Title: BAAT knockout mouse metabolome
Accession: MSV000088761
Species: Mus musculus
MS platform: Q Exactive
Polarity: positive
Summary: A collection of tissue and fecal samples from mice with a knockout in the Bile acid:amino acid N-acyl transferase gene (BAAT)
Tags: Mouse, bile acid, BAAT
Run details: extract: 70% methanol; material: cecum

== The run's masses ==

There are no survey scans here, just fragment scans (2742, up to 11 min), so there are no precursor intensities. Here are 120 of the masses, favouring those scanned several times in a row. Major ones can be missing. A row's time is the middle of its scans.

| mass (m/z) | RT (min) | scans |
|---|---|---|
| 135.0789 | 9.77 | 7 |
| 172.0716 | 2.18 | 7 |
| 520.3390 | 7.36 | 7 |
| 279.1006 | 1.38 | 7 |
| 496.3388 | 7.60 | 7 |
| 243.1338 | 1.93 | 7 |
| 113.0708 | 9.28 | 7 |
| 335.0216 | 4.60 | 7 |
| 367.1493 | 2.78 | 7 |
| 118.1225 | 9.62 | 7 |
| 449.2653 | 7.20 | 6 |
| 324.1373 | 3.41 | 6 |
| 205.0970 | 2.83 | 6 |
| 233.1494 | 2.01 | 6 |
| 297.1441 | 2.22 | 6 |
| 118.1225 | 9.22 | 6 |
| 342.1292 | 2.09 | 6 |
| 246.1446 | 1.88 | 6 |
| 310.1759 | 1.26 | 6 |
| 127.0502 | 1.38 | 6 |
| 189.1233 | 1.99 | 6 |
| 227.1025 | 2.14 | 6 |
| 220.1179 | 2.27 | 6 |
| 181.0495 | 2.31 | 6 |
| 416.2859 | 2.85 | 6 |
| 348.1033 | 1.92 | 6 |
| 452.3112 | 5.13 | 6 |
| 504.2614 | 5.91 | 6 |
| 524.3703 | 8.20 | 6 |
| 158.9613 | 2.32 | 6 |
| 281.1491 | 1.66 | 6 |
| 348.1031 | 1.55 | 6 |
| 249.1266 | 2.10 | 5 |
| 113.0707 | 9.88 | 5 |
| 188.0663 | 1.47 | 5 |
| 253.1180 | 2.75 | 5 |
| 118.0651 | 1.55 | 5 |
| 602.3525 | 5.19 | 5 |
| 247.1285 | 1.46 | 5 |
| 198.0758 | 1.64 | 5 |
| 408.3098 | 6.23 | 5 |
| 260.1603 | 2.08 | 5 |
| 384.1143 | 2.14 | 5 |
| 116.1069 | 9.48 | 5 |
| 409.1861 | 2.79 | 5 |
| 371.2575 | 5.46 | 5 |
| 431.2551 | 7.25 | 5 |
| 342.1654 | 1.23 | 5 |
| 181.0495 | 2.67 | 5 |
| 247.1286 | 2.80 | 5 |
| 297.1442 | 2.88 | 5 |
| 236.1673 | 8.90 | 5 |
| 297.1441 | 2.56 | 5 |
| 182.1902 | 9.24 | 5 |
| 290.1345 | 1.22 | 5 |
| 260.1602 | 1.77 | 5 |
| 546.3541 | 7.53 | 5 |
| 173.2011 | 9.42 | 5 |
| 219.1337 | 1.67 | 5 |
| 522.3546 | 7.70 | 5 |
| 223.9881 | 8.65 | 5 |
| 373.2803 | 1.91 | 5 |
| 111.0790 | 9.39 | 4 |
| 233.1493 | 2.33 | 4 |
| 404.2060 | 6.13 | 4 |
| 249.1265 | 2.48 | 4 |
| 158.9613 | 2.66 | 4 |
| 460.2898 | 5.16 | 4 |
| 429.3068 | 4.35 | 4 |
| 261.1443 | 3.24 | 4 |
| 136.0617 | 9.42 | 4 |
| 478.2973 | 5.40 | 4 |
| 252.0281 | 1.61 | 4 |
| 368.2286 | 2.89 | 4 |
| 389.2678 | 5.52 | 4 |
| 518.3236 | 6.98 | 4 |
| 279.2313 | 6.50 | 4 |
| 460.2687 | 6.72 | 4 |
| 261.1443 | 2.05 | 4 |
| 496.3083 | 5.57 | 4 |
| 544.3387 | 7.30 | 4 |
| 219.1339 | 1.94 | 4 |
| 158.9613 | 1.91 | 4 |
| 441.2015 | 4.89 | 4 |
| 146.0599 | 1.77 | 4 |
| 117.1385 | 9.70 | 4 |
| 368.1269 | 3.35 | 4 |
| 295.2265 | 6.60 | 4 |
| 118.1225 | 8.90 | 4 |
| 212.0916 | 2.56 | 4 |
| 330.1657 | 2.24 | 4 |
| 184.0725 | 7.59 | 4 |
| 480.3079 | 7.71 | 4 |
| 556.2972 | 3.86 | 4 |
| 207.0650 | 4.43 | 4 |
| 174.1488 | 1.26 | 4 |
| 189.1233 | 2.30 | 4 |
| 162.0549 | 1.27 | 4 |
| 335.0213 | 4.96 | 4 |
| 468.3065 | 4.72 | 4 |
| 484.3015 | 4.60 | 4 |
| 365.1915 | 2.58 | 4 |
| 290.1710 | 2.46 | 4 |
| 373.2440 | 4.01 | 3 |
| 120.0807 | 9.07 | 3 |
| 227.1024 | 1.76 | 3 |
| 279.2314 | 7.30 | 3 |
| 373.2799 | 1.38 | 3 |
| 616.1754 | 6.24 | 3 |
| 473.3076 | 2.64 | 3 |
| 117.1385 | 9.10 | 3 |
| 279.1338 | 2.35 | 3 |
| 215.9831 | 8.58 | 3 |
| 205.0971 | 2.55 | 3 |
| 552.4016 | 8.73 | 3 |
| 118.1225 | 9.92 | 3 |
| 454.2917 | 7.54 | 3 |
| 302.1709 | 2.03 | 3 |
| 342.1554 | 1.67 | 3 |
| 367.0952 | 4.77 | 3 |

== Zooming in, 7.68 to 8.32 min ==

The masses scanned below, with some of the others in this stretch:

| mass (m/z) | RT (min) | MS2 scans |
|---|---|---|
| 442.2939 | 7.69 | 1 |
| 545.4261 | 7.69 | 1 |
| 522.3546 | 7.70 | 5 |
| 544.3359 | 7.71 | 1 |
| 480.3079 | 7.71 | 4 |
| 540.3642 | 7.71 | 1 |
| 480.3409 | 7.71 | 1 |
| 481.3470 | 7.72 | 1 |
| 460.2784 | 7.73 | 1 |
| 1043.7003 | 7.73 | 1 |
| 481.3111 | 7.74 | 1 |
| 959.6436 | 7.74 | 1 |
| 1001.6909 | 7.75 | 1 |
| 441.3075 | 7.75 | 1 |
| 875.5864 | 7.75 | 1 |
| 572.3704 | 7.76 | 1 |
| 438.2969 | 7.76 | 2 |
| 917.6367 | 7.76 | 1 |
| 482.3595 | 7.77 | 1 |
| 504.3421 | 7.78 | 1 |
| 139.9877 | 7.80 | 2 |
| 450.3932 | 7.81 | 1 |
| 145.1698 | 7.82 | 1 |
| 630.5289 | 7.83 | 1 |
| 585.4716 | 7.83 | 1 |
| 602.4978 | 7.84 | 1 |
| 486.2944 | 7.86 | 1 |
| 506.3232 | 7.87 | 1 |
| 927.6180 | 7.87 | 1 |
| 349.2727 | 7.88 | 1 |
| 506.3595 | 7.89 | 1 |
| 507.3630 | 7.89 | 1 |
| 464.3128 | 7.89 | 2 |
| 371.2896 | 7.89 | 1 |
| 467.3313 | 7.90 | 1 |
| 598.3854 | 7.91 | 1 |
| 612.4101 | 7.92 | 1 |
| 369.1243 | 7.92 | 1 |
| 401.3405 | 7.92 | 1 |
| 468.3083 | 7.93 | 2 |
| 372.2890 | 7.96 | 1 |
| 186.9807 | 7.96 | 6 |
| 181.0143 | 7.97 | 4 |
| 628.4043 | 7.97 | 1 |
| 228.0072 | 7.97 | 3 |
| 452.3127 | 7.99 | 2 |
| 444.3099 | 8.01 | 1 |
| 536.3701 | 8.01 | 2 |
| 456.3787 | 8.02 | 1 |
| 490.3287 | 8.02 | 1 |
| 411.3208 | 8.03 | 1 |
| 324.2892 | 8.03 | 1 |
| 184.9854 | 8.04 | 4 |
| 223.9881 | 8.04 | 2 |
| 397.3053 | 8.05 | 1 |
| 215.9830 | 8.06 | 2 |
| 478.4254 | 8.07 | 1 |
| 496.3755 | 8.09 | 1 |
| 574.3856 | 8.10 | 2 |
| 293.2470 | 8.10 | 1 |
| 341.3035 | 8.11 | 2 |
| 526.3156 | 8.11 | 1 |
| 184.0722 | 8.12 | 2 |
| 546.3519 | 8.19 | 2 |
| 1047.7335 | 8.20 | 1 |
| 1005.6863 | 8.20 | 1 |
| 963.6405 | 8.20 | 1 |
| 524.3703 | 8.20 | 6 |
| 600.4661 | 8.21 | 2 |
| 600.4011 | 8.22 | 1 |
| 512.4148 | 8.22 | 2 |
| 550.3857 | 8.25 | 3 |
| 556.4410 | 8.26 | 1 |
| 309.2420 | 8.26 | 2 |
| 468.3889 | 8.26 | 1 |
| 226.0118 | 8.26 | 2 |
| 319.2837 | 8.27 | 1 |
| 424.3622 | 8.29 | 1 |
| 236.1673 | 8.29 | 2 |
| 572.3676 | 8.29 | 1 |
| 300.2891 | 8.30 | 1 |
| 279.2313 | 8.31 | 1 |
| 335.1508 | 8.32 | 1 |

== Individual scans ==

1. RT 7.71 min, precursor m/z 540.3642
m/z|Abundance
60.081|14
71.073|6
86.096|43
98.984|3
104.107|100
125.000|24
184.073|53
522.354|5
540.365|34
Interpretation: Likely formula C26H54NO8P ([M+H]+, ion C26H55NO8P+). Likely class: Glycerophospholipids.
Peak formulas, by exact mass: 60.081 = C3H10N+ | 86.096 = C5H12N+ | 104.107 = C5H14NO+ | 125.000 = C2H6O4P+ | 184.073 = C5H15NO4P+ | 522.354 = C26H53NO7P+ (H2O lost) | 540.365 = precursor

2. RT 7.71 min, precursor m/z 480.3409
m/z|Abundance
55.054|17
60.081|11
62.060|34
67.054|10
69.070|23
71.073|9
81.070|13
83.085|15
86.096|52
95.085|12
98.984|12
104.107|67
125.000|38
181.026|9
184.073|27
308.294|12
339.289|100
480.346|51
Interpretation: By mass alone: 104.107 C5H14NO+, 95.085 C7H11+, 86.096 C5H12N+, 83.085 C6H11+, 81.070 C6H9+, 69.070 C5H9+, 67.054 C5H7+, 62.060 C2H8NO+, 60.081 C3H10N+, 55.054 C4H7+.

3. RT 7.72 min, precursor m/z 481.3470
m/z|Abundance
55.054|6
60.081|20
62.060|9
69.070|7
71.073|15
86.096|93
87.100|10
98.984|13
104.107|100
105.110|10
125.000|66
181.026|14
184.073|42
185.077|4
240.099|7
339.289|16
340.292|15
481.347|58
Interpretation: Tentatively the lipid LPC O-16:1 (C24H50NO6P, [M+H]+). What was isolated is the M+1 isotope of that ion.

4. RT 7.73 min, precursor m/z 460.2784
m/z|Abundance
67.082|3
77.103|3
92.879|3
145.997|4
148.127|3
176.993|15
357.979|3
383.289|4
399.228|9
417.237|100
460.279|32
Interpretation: Tentatively the lipid LPE O-16:1 (C21H44NO6P, [M+Na]+).
Peak formulas, by exact mass: 145.997 = C2H6NNaO3P+ | 176.993 = C3H7NaO5P+ | 417.237 = C19H39NaO6P+ (C2H5N lost) | 460.279 = precursor

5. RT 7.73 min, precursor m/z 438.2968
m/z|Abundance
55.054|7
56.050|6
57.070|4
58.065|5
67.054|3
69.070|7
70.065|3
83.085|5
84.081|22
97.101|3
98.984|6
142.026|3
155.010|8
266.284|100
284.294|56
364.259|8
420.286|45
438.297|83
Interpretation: Elutes with scan 4, and the two masses fit one molecule, C21H44NO6P, as [M+Na]+ there and [M+H]+ here. C21H44NO6P, seen as [M+H]+: LPE O-16:1.
Peak formulas, by exact mass: 83.085 = C6H11+ | 84.081 = C5H10N+ | 97.101 = C7H13+ | 98.984 = H4O4P+ | 142.026 = C2H9NO4P+ | 155.010 = C3H8O5P+ | 266.284 = C18H36N+ (C3H9O6P lost) | 284.294 = C18H38NO+ (C3H7O5P lost) | 420.286 = C21H43NO5P+ (H2O lost) | 438.297 = precursor

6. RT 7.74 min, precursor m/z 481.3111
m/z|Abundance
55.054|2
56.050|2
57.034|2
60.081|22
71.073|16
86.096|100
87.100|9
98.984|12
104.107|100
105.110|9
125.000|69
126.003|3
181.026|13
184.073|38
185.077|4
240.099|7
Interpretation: Tentatively the lipid LPC 15:1 (C23H46NO7P, [M+H]+). What was isolated is the M+1 isotope of that ion.

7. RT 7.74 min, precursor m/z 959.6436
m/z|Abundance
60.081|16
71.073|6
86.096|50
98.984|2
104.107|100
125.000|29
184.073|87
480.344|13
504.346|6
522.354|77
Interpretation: By mass alone: 104.107 C5H14NO+, 86.096 C5H12N+, 60.081 C3H10N+.

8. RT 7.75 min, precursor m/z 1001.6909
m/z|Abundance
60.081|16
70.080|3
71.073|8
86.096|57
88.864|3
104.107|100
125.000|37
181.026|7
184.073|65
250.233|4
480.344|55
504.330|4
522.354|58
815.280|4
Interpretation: By mass alone: 104.107 C5H14NO+, 86.096 C5H12N+, 60.081 C3H10N+.

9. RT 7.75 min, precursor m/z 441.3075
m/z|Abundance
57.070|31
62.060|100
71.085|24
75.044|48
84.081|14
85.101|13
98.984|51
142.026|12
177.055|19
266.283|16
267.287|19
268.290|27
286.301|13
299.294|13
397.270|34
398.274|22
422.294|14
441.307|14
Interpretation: By mass alone: 85.101 C6H13+, 84.081 C5H10N+, 75.044 C3H7O2+, 71.085 C5H11+, 62.060 C2H8NO+, 57.070 C4H9+. Tentative formulas, best first: C20H46N2O6P+ 0.18.

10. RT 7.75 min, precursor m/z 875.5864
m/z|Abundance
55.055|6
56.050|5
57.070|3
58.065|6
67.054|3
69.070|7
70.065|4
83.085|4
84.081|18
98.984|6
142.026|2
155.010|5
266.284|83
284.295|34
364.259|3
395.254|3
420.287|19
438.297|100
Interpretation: Comes out with scan 5, and together they fit one molecule, C21H44NO6P, as [M+H]+ there and [2M+H]+ here. That would make the ion C42H89N2O12P2+.
Peak formulas, by exact mass: 55.055 = C4H7+ | 56.050 = C3H6N+ | 58.065 = C3H8N+ | 69.070 = C5H9+ | 70.065 = C4H8N+ | 84.081 = C5H10N+ | 98.984 = H4O4P+ | 155.010 = C3H8O5P+ | 266.284 = C18H36N+ | 284.295 = C18H38NO+ | 420.287 = C21H43NO5P+ | 438.297 = C21H45NO6P+

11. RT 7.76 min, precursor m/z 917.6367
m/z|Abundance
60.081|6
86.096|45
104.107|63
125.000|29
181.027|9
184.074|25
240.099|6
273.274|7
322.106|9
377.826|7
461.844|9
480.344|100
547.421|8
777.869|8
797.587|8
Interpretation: By mass alone: 104.107 C5H14NO+, 86.096 C5H12N+, 60.081 C3H10N+.

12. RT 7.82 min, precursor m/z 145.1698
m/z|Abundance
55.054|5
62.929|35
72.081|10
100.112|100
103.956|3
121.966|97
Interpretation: Likely formula C8H20N2 ([M+H]+, ion C8H21N2+). Some main peaks are unassigned, so the spectrum may be mixed.

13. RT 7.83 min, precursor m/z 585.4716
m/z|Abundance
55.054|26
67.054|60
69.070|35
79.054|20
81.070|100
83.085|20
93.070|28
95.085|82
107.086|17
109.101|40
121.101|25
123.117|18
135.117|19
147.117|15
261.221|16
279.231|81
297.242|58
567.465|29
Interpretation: Tentative composition C34H65O7+.
Peak formulas, by exact mass: 55.054 = C4H7+ | 67.054 = C5H7+ | 69.070 = C5H9+ | 79.054 = C6H7+ | 81.070 = C6H9+ | 83.085 = C6H11+ | 93.070 = C7H9+ | 95.085 = C7H11+ | 107.086 = C8H11+ | 109.101 = C8H13+ | 121.101 = C9H13+ | 123.117 = C9H15+ | 135.117 = C10H15+ | 147.117 = C11H15+ | 261.221 = C18H29O+ | 279.231 = C18H31O2+ | 297.242 = C18H33O3+

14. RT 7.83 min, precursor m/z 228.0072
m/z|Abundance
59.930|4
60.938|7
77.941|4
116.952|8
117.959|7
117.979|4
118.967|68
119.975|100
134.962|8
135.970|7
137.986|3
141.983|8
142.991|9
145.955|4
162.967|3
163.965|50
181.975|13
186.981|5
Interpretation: Reads as inorganic or metal-containing ion.

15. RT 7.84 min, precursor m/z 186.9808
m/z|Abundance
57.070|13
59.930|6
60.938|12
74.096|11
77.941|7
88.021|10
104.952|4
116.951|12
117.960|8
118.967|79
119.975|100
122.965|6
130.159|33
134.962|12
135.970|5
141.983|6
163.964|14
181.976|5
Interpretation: Reads as inorganic or metal-containing ion.

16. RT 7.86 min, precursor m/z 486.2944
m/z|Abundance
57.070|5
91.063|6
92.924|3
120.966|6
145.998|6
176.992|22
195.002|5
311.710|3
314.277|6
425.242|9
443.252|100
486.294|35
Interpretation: Likely the lipid LPE O-18:2 (C23H46NO6P, [M+Na]+).
Peak formulas, by exact mass: 57.070 = C4H9+ | 145.998 = C2H6NNaO3P+ | 176.992 = C3H7NaO5P+ | 195.002 = C3H9NaO6P+ | 425.242 = C21H39NaO5P+ (C2H7NO lost) | 443.252 = C21H41NaO6P+ (C2H5N lost) | 486.294 = precursor

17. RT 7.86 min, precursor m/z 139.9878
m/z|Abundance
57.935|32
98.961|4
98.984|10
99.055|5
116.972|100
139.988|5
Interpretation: Reads as inorganic or metal-containing ion. This scan alone may not settle the call.

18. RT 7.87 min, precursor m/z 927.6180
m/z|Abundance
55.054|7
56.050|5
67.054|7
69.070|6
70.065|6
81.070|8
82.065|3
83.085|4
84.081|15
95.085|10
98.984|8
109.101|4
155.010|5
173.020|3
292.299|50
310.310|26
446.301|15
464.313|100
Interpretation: Appears at about the same time as scan 16, and the two masses fit one molecule, C23H46NO6P, as [M+Na]+ there and [2M+H]+ here. The ion is then C46H93N2O12P2+.
Peak formulas, by exact mass: 55.054 = C4H7+ | 56.050 = C3H6N+ | 67.054 = C5H7+ | 69.070 = C5H9+ | 70.065 = C4H8N+ | 81.070 = C6H9+ | 83.085 = C6H11+ | 84.081 = C5H10N+ | 95.085 = C7H11+ | 98.984 = H4O4P+ | 109.101 = C8H13+ | 155.010 = C3H8O5P+ | 292.299 = C20H38N+ | 310.310 = C20H40NO+ | 446.301 = C23H45NO5P+ | 464.313 = C23H47NO6P+

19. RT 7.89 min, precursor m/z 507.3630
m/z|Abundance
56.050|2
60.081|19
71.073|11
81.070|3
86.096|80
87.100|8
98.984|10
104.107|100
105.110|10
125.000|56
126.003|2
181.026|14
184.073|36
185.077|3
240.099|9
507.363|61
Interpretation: Likely the lipid LPC O-18:2 (C26H52NO6P, [M+H]+). What was isolated is the M+1 isotope of that ion.

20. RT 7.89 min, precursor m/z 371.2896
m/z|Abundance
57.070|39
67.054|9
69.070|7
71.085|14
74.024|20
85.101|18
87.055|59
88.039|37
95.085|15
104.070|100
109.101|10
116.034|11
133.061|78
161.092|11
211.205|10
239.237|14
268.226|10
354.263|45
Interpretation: [M+H]+ of C20H38N2O4; a weak lead is 4-amino-2-(hexadecanoylamino)-4-oxobutanoic acid, CCCCCCCCCCCCCCCC(=O)NC(CC(N)=O)C(=O)O or something close to it. Likely class: Carboxylic acids and derivatives.
Peak formulas, by exact mass: 57.070 = C4H9+ | 67.054 = C5H7+ | 69.070 = C5H9+ | 71.085 = C5H11+ | 74.024 = C2H4NO2+ | 85.101 = C6H13+ | 87.055 = C3H7N2O+ | 88.039 = C3H6NO2+ | 95.085 = C7H11+ | 104.070 = C4H10NO2+ | 109.101 = C8H13+ | 116.034 = C4H6NO3+ | 133.061 = C4H9N2O3+ | 161.092 = C6H13N2O3+ | 211.205 = C14H27O+ (C6H12N2O3 lost) | 239.237 = C16H31O+ (C4H8N2O3 lost) | 268.226 = C16H30NO2+ (C4H9NO2 lost) | 354.263 = C20H36NO4+ (NH3 lost)

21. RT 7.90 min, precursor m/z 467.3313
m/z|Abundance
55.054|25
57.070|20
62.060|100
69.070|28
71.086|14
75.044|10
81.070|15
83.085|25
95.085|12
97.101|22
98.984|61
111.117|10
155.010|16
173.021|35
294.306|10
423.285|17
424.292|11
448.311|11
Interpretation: Tentatively the lipid LPE O-18:1 (C23H48NO6P, [M+H]+). What was isolated is the M+1 isotope of that ion.

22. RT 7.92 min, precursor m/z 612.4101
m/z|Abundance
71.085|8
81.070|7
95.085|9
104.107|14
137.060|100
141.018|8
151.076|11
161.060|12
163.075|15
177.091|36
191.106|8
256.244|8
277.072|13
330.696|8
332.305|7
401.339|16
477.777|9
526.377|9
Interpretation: Likely formula C33H54O9 ([M+NH4]+, ion C33H58NO9+). Likely class: Prenol lipids.
Peak formulas, by exact mass: 71.085 = C5H11+ | 81.070 = C6H9+ | 95.085 = C7H11+ | 137.060 = C8H9O2+ | 141.018 = C6H5O4+ | 151.076 = C9H11O2+ | 161.060 = C10H9O2+ | 163.075 = C10H11O2+ | 177.091 = C11H13O2+ | 191.106 = C12H15O2+

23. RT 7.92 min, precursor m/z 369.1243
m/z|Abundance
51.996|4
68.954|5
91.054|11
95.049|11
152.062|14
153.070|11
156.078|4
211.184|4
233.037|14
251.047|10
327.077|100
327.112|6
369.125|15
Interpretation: [M+H]+ of C21H21O4P; a weak lead is diphenyl (4-propan-2-ylphenyl) phosphate, CC(C)c1ccc(OP(=O)(Oc2ccccc2)Oc2ccccc2)cc1 or something close to it. Likely class: Organic phosphoric acids and derivatives.
Peak formulas, by exact mass: 91.054 = C7H7+ | 95.049 = C6H7O+ | 152.062 = C12H8+• | 153.070 = C12H9+ | 233.037 = C12H10O3P+ (C9H12O lost) | 251.047 = C12H12O4P+ (C9H10 lost) | 327.077 = C18H16O4P+ (C3H6 lost) | 369.125 = precursor

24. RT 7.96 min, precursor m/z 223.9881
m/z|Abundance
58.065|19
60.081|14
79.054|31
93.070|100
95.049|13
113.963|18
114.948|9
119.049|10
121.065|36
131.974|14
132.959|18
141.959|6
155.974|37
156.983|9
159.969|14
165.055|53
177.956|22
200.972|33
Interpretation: Reads as inorganic or metal-containing ion. This scan alone may not settle the call.

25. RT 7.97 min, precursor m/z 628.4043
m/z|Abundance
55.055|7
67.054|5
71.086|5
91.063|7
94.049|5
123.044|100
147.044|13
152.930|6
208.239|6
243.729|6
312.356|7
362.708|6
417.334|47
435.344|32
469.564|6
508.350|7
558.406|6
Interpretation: Likely formula C33H54O10 ([M+NH4]+, ion C33H58NO10+). This scan alone may not settle the call.
Peak formulas, by exact mass: 55.055 = C4H7+ | 67.054 = C5H7+ | 71.086 = C5H11+ | 123.044 = C7H7O2+ | 147.044 = C9H7O2+
Candidates for C33H54O10 [M+NH4]+, with the chance of each: 0.14 O=C(O)CCCCCCCCCCCCCCCCCCCCc1cc(O)cc(OC2OC(C(=O)O)C(O)C(O)C2O)c1 (in silico) | 0.86 other

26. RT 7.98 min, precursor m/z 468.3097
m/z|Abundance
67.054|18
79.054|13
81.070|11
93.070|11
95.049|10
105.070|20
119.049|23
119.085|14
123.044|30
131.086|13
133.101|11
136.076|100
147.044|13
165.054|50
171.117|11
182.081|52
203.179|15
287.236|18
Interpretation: Tentatively the lipid FA 20:4 amide of tyrosine (C29H41NO4, [M+H]+).
Peak formulas, by exact mass: 67.054 = C5H7+ | 79.054 = C6H7+ | 81.070 = C6H9+ | 93.070 = C7H9+ | 95.049 = C6H7O+ | 105.070 = C8H9+ | 119.049 = C8H7O+ | 119.085 = C9H11+ | 123.044 = C7H7O2+ | 131.086 = C10H11+ | 133.101 = C10H13+ | 136.076 = C8H10NO+ | 147.044 = C9H7O2+ | 165.054 = C9H9O3+ | 171.117 = C13H15+ | 182.081 = C9H12NO3+ | 203.179 = C15H23+ | 287.236 = C20H31O+ (C9H11NO3 lost)

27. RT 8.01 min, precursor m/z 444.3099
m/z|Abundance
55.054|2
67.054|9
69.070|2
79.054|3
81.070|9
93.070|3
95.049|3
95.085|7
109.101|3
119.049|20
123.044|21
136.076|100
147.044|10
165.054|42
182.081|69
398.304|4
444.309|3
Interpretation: Tentatively the lipid FA 18:2 amide of tyrosine (C27H41NO4, [M+H]+).
Peak formulas, by exact mass: 67.054 = C5H7+ | 81.070 = C6H9+ | 95.085 = C7H11+ | 119.049 = C8H7O+ | 123.044 = C7H7O2+ | 136.076 = C8H10NO+ | 147.044 = C9H7O2+ | 165.054 = C9H9O3+ | 182.081 = C9H12NO3+ | 444.309 = precursor

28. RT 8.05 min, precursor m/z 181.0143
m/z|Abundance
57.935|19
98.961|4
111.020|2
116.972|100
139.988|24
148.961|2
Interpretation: Reads as inorganic or metal-containing ion.

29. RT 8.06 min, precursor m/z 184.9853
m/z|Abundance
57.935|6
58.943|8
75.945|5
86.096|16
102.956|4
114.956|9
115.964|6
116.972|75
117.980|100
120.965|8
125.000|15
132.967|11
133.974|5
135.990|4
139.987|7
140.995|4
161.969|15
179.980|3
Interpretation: Reads as inorganic or metal-containing ion.

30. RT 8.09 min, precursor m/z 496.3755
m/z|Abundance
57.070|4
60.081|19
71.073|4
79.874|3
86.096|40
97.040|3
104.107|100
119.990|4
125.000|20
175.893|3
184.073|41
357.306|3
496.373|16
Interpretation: Tentatively the lipid LPC O-17:0 (C25H54NO6P, [M+H]+).
Peak formulas, by exact mass: 60.081 = C3H10N+ | 86.096 = C5H12N+ | 104.107 = C5H14NO+ | 125.000 = C2H6O4P+ | 184.073 = C5H15NO4P+ | 496.373 = precursor

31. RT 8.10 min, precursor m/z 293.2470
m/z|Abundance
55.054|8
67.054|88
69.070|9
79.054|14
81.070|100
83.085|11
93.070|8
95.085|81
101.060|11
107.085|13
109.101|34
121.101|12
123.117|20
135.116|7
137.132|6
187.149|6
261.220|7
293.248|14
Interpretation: Tentatively the lipid FA 18:3 methyl ester (C19H32O2, [M+H]+).
Peak formulas, by exact mass: 55.054 = C4H7+ | 67.054 = C5H7+ | 69.070 = C5H9+ | 79.054 = C6H7+ | 81.070 = C6H9+ | 83.085 = C6H11+ | 93.070 = C7H9+ | 95.085 = C7H11+ (C12H22O2 lost) | 101.060 = C5H9O2+ (C14H24 lost) | 107.085 = C8H11+ (C11H22O2 lost) | 109.101 = C8H13+ (C11H20O2 lost) | 121.101 = C9H13+ (C10H20O2 lost) | 123.117 = C9H15+ (C10H18O2 lost) | 135.116 = C10H15+ (C9H18O2 lost) | 137.132 = C10H17+ (C9H16O2 lost) | 261.220 = C18H29O+ (CH4O lost) | 293.248 = precursor

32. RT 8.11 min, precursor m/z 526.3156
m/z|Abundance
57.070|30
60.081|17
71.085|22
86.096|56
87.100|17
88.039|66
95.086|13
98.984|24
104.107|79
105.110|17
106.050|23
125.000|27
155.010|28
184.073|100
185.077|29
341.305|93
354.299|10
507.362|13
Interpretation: Tentatively the lipid LPS 18:0 (C24H48NO9P, [M+H]+).
Peak formulas, by exact mass: 57.070 = C4H9+ | 60.081 = C3H10N+ | 71.085 = C5H11+ | 86.096 = C5H12N+ | 88.039 = C3H6NO2+ | 95.086 = C7H11+ | 98.984 = H4O4P+ | 104.107 = C5H14NO+ | 106.050 = C3H8NO3+ | 125.000 = C2H6O4P+ | 155.010 = C3H8O5P+ | 184.073 = C5H15NO4P+ | 341.305 = C21H41O3+ (C3H8NO6P lost) | 354.299 = C21H40NO3+ (C3H9O6P lost)

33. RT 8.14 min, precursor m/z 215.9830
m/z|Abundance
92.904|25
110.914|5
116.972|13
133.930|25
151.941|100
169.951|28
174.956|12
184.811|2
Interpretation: Reads as inorganic or metal-containing ion.

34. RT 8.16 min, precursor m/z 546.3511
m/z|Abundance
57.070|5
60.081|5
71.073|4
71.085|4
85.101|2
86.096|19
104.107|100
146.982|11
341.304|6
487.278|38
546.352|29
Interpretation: Likely formula C26H54NO7P ([M+Na]+, ion C26H54NNaO7P+).
Peak formulas, by exact mass: 57.070 = C4H9+ | 60.081 = C3H10N+ | 86.096 = C5H12N+ | 104.107 = C5H14NO+ | 146.982 = C2H5NaO4P+ | 341.304 = C21H41O3+ | 487.278 = C23H45NaO7P+ (C3H9N lost) | 546.352 = precursor

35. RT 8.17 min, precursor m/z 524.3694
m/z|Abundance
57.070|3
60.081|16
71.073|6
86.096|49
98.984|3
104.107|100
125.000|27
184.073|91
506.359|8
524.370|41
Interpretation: Appears at about the same time as scan 34, and the two masses fit one molecule, C26H54NO7P, as [M+Na]+ there and [M+H]+ here. Lipid: LPC 18:0 (C26H54NO7P, [M+H]+). Branching and the place of the chain on the backbone are not determined.
Peak formulas, by exact mass: 60.081 = C3H10N+ | 86.096 = C5H12N+ | 104.107 = C5H14NO+ | 125.000 = C2H6O4P+ | 184.073 = C5H15NO4P+ | 506.359 = C26H53NO6P+ (H2O lost) | 524.370 = precursor

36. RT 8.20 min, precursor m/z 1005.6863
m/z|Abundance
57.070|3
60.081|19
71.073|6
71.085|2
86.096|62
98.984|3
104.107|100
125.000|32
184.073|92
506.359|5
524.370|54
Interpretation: By mass alone: 104.107 C5H14NO+, 86.096 C5H12N+, 60.081 C3H10N+.

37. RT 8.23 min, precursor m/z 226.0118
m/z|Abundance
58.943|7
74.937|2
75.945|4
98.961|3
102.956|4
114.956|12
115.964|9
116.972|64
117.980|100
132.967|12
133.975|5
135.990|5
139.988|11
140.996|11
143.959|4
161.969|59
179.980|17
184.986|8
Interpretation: Reads as inorganic or metal-containing ion.

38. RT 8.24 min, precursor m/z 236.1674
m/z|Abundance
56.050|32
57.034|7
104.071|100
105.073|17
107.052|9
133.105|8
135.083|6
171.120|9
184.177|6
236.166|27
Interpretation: Tentative formulas, best first: C11H26NO2S+ 0.87. If right, neutral C11H25NO2S, [M+H]+. Assuming C11H26NO2S+: peaks explained: 171.120 C10H19S+, 135.083 C6H15OS+, 133.105 C7H17S+, 107.052 C4H11OS+, 104.071 C4H10NO2+, 57.034 C3H5O+, 56.050 C3H6N+.

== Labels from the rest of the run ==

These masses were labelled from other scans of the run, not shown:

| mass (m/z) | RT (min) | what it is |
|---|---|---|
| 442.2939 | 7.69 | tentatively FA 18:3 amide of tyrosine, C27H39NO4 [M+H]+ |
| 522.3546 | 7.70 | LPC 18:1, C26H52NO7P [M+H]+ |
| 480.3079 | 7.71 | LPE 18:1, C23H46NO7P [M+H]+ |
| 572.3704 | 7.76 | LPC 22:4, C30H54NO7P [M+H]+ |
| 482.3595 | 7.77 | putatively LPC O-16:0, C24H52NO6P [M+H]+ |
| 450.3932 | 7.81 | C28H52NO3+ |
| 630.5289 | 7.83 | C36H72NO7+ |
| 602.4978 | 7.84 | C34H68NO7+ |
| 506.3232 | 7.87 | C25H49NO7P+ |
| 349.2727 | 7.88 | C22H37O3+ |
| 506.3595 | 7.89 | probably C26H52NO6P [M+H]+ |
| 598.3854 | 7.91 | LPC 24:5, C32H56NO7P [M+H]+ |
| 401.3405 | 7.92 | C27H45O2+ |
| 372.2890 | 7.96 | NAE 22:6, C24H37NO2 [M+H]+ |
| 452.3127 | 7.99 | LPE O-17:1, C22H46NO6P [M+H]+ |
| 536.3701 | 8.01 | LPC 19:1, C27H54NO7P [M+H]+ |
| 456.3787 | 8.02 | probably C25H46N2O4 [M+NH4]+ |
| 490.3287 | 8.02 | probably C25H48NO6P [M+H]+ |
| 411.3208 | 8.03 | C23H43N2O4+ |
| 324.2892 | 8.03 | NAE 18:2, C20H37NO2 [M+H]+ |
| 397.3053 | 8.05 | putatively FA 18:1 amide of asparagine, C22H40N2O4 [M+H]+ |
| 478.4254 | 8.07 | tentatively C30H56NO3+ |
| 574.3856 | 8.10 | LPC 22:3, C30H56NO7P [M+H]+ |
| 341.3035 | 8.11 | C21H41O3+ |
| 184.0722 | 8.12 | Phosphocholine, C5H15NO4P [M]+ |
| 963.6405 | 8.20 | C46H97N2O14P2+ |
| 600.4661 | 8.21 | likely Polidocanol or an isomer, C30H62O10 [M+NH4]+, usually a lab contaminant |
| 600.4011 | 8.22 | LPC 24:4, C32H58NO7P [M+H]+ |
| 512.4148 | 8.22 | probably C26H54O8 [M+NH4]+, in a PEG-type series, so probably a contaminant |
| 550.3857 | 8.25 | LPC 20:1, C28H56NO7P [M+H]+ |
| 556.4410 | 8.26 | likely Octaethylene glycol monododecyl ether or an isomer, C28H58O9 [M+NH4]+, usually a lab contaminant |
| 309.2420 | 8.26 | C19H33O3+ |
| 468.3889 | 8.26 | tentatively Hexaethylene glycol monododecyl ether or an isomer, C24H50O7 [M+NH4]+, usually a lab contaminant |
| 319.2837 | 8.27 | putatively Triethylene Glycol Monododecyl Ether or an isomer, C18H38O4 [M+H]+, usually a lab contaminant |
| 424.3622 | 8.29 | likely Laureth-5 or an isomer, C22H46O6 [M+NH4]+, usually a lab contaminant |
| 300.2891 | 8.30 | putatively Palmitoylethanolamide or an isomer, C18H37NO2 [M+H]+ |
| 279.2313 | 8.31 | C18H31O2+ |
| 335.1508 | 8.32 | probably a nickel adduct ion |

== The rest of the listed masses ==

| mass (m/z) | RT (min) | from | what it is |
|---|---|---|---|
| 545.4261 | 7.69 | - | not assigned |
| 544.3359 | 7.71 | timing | probably [M+Na]+ of the molecule that gives 522.3546 (LPC 18:1) |
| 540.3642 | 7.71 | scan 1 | probably C26H54NO8P [M+H]+ |
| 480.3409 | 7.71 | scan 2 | not assigned |
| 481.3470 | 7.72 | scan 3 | perhaps an isotope peak of C24H51NO6P+ |
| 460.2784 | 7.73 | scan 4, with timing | probably [M+Na]+ of the molecule that gives 438.2969 (putatively LPE O-16:1) |
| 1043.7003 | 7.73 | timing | probably [2M+H]+ of the molecule that gives 522.3546 (LPC 18:1) |
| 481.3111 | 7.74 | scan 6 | perhaps an isotope peak of C23H47NO7P+ |
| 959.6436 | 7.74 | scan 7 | not assigned |
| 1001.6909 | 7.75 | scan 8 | not assigned |
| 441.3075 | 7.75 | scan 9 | not assigned |
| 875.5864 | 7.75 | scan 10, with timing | probably [2M+H]+ of the molecule that gives 438.2969 (putatively LPE O-16:1) |
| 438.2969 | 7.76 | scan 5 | putatively LPE O-16:1, C21H44NO6P [M+H]+ |
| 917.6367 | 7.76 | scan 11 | not assigned |
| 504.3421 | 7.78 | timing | probably [M+Na]+ of the molecule that gives 482.3595 (putatively LPC O-16:0) |
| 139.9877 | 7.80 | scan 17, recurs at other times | probably an inorganic or metal-containing ion (perhaps background, or a peak's tail) |
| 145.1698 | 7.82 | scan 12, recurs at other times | probably C8H20N2 [M+H]+ (the spectrum may be mixed) (perhaps background, or a peak's tail) |
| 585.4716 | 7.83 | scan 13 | tentatively C34H65O7+ |
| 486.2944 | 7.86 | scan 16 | likely LPE O-18:2, C23H46NO6P [M+Na]+ |
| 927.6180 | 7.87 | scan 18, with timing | probably [2M+H]+ of the molecule that gives 486.2944 (likely LPE O-18:2) |
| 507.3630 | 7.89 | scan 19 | perhaps an isotope peak of C26H53NO6P+ |
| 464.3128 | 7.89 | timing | probably [M+H]+ of the molecule that gives 486.2944 (likely LPE O-18:2) |
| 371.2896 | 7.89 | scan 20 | tentatively 4-amino-2-(hexadecanoylamino)-4-oxobutanoic acid or an isomer, C20H38N2O4 [M+H]+ |
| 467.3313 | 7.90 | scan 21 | perhaps an isotope peak of C23H49NO6P+ |
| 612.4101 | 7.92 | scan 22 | probably C33H54O9 [M+NH4]+ |
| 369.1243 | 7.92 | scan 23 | tentatively diphenyl (4-propan-2-ylphenyl) phosphate or an isomer, C21H21O4P [M+H]+, usually a lab contaminant |
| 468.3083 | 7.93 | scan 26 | tentatively FA 20:4 amide of tyrosine, C29H41NO4 [M+H]+ |
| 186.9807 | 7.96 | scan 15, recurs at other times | probably an inorganic or metal-containing ion (perhaps background, or a peak's tail) |
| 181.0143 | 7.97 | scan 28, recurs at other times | probably an inorganic or metal-containing ion (perhaps background, or a peak's tail) |
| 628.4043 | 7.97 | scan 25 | probably C33H54O10 [M+NH4]+ |
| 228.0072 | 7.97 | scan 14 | probably an inorganic or metal-containing ion |
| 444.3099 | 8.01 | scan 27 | tentatively FA 18:2 amide of tyrosine, C27H41NO4 [M+H]+ |
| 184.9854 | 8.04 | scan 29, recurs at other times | probably an inorganic or metal-containing ion (perhaps background, or a peak's tail) |
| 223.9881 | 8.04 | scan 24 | probably an inorganic or metal-containing ion |
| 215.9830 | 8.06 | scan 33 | probably an inorganic or metal-containing ion |
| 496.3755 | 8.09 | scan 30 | tentatively LPC O-17:0, C25H54NO6P [M+H]+ |
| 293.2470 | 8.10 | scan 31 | tentatively FA 18:3 methyl ester, C19H32O2 [M+H]+ |
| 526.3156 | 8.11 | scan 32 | tentatively LPS 18:0, C24H48NO9P [M+H]+ |
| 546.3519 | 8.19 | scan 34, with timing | probably [M+Na]+ of the molecule that gives 524.3703 (LPC 18:0) |
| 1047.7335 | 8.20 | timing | probably [2M+H]+ of the molecule that gives 524.3703 (LPC 18:0) |
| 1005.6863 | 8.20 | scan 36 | not assigned |
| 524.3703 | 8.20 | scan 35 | LPC 18:0, C26H54NO7P [M+H]+ |
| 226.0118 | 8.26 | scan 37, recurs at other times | probably an inorganic or metal-containing ion (perhaps background, or a peak's tail) |
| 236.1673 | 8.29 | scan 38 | not assigned |
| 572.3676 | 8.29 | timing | probably [M+Na]+ of the molecule that gives 550.3857 (LPC 20:1) |

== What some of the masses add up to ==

- At 7.70 min, 3 masses probably come from one molecule, LPC 18:1 (C26H52NO7P): 522.3546 [M+H]+, 544.3359 [M+Na]+ and 1043.7003 [2M+H]+.
- At 7.76 min, 3 masses probably come from one molecule, putatively LPE O-16:1 (C21H44NO6P): 438.2969 [M+H]+, 460.2784 [M+Na]+ and 875.5864 [2M+H]+.
- At 7.77 min, 2 masses probably come from one molecule, putatively LPC O-16:0 (C24H52NO6P): 482.3595 [M+H]+ and 504.3421 [M+Na]+.
- At 7.86 min, 3 masses probably come from one molecule, likely LPE O-18:2 (C23H46NO6P): 486.2944 [M+Na]+, 464.3128 [M+H]+ and 927.6180 [2M+H]+.
- At 8.20 min, 3 masses probably come from one molecule, LPC 18:0 (C26H54NO7P): 524.3703 [M+H]+, 546.3519 [M+Na]+ and 1047.7335 [2M+H]+.
- At 8.25 min, 2 masses probably come from one molecule, LPC 20:1 (C28H56NO7P): 550.3857 [M+H]+ and 572.3676 [M+Na]+.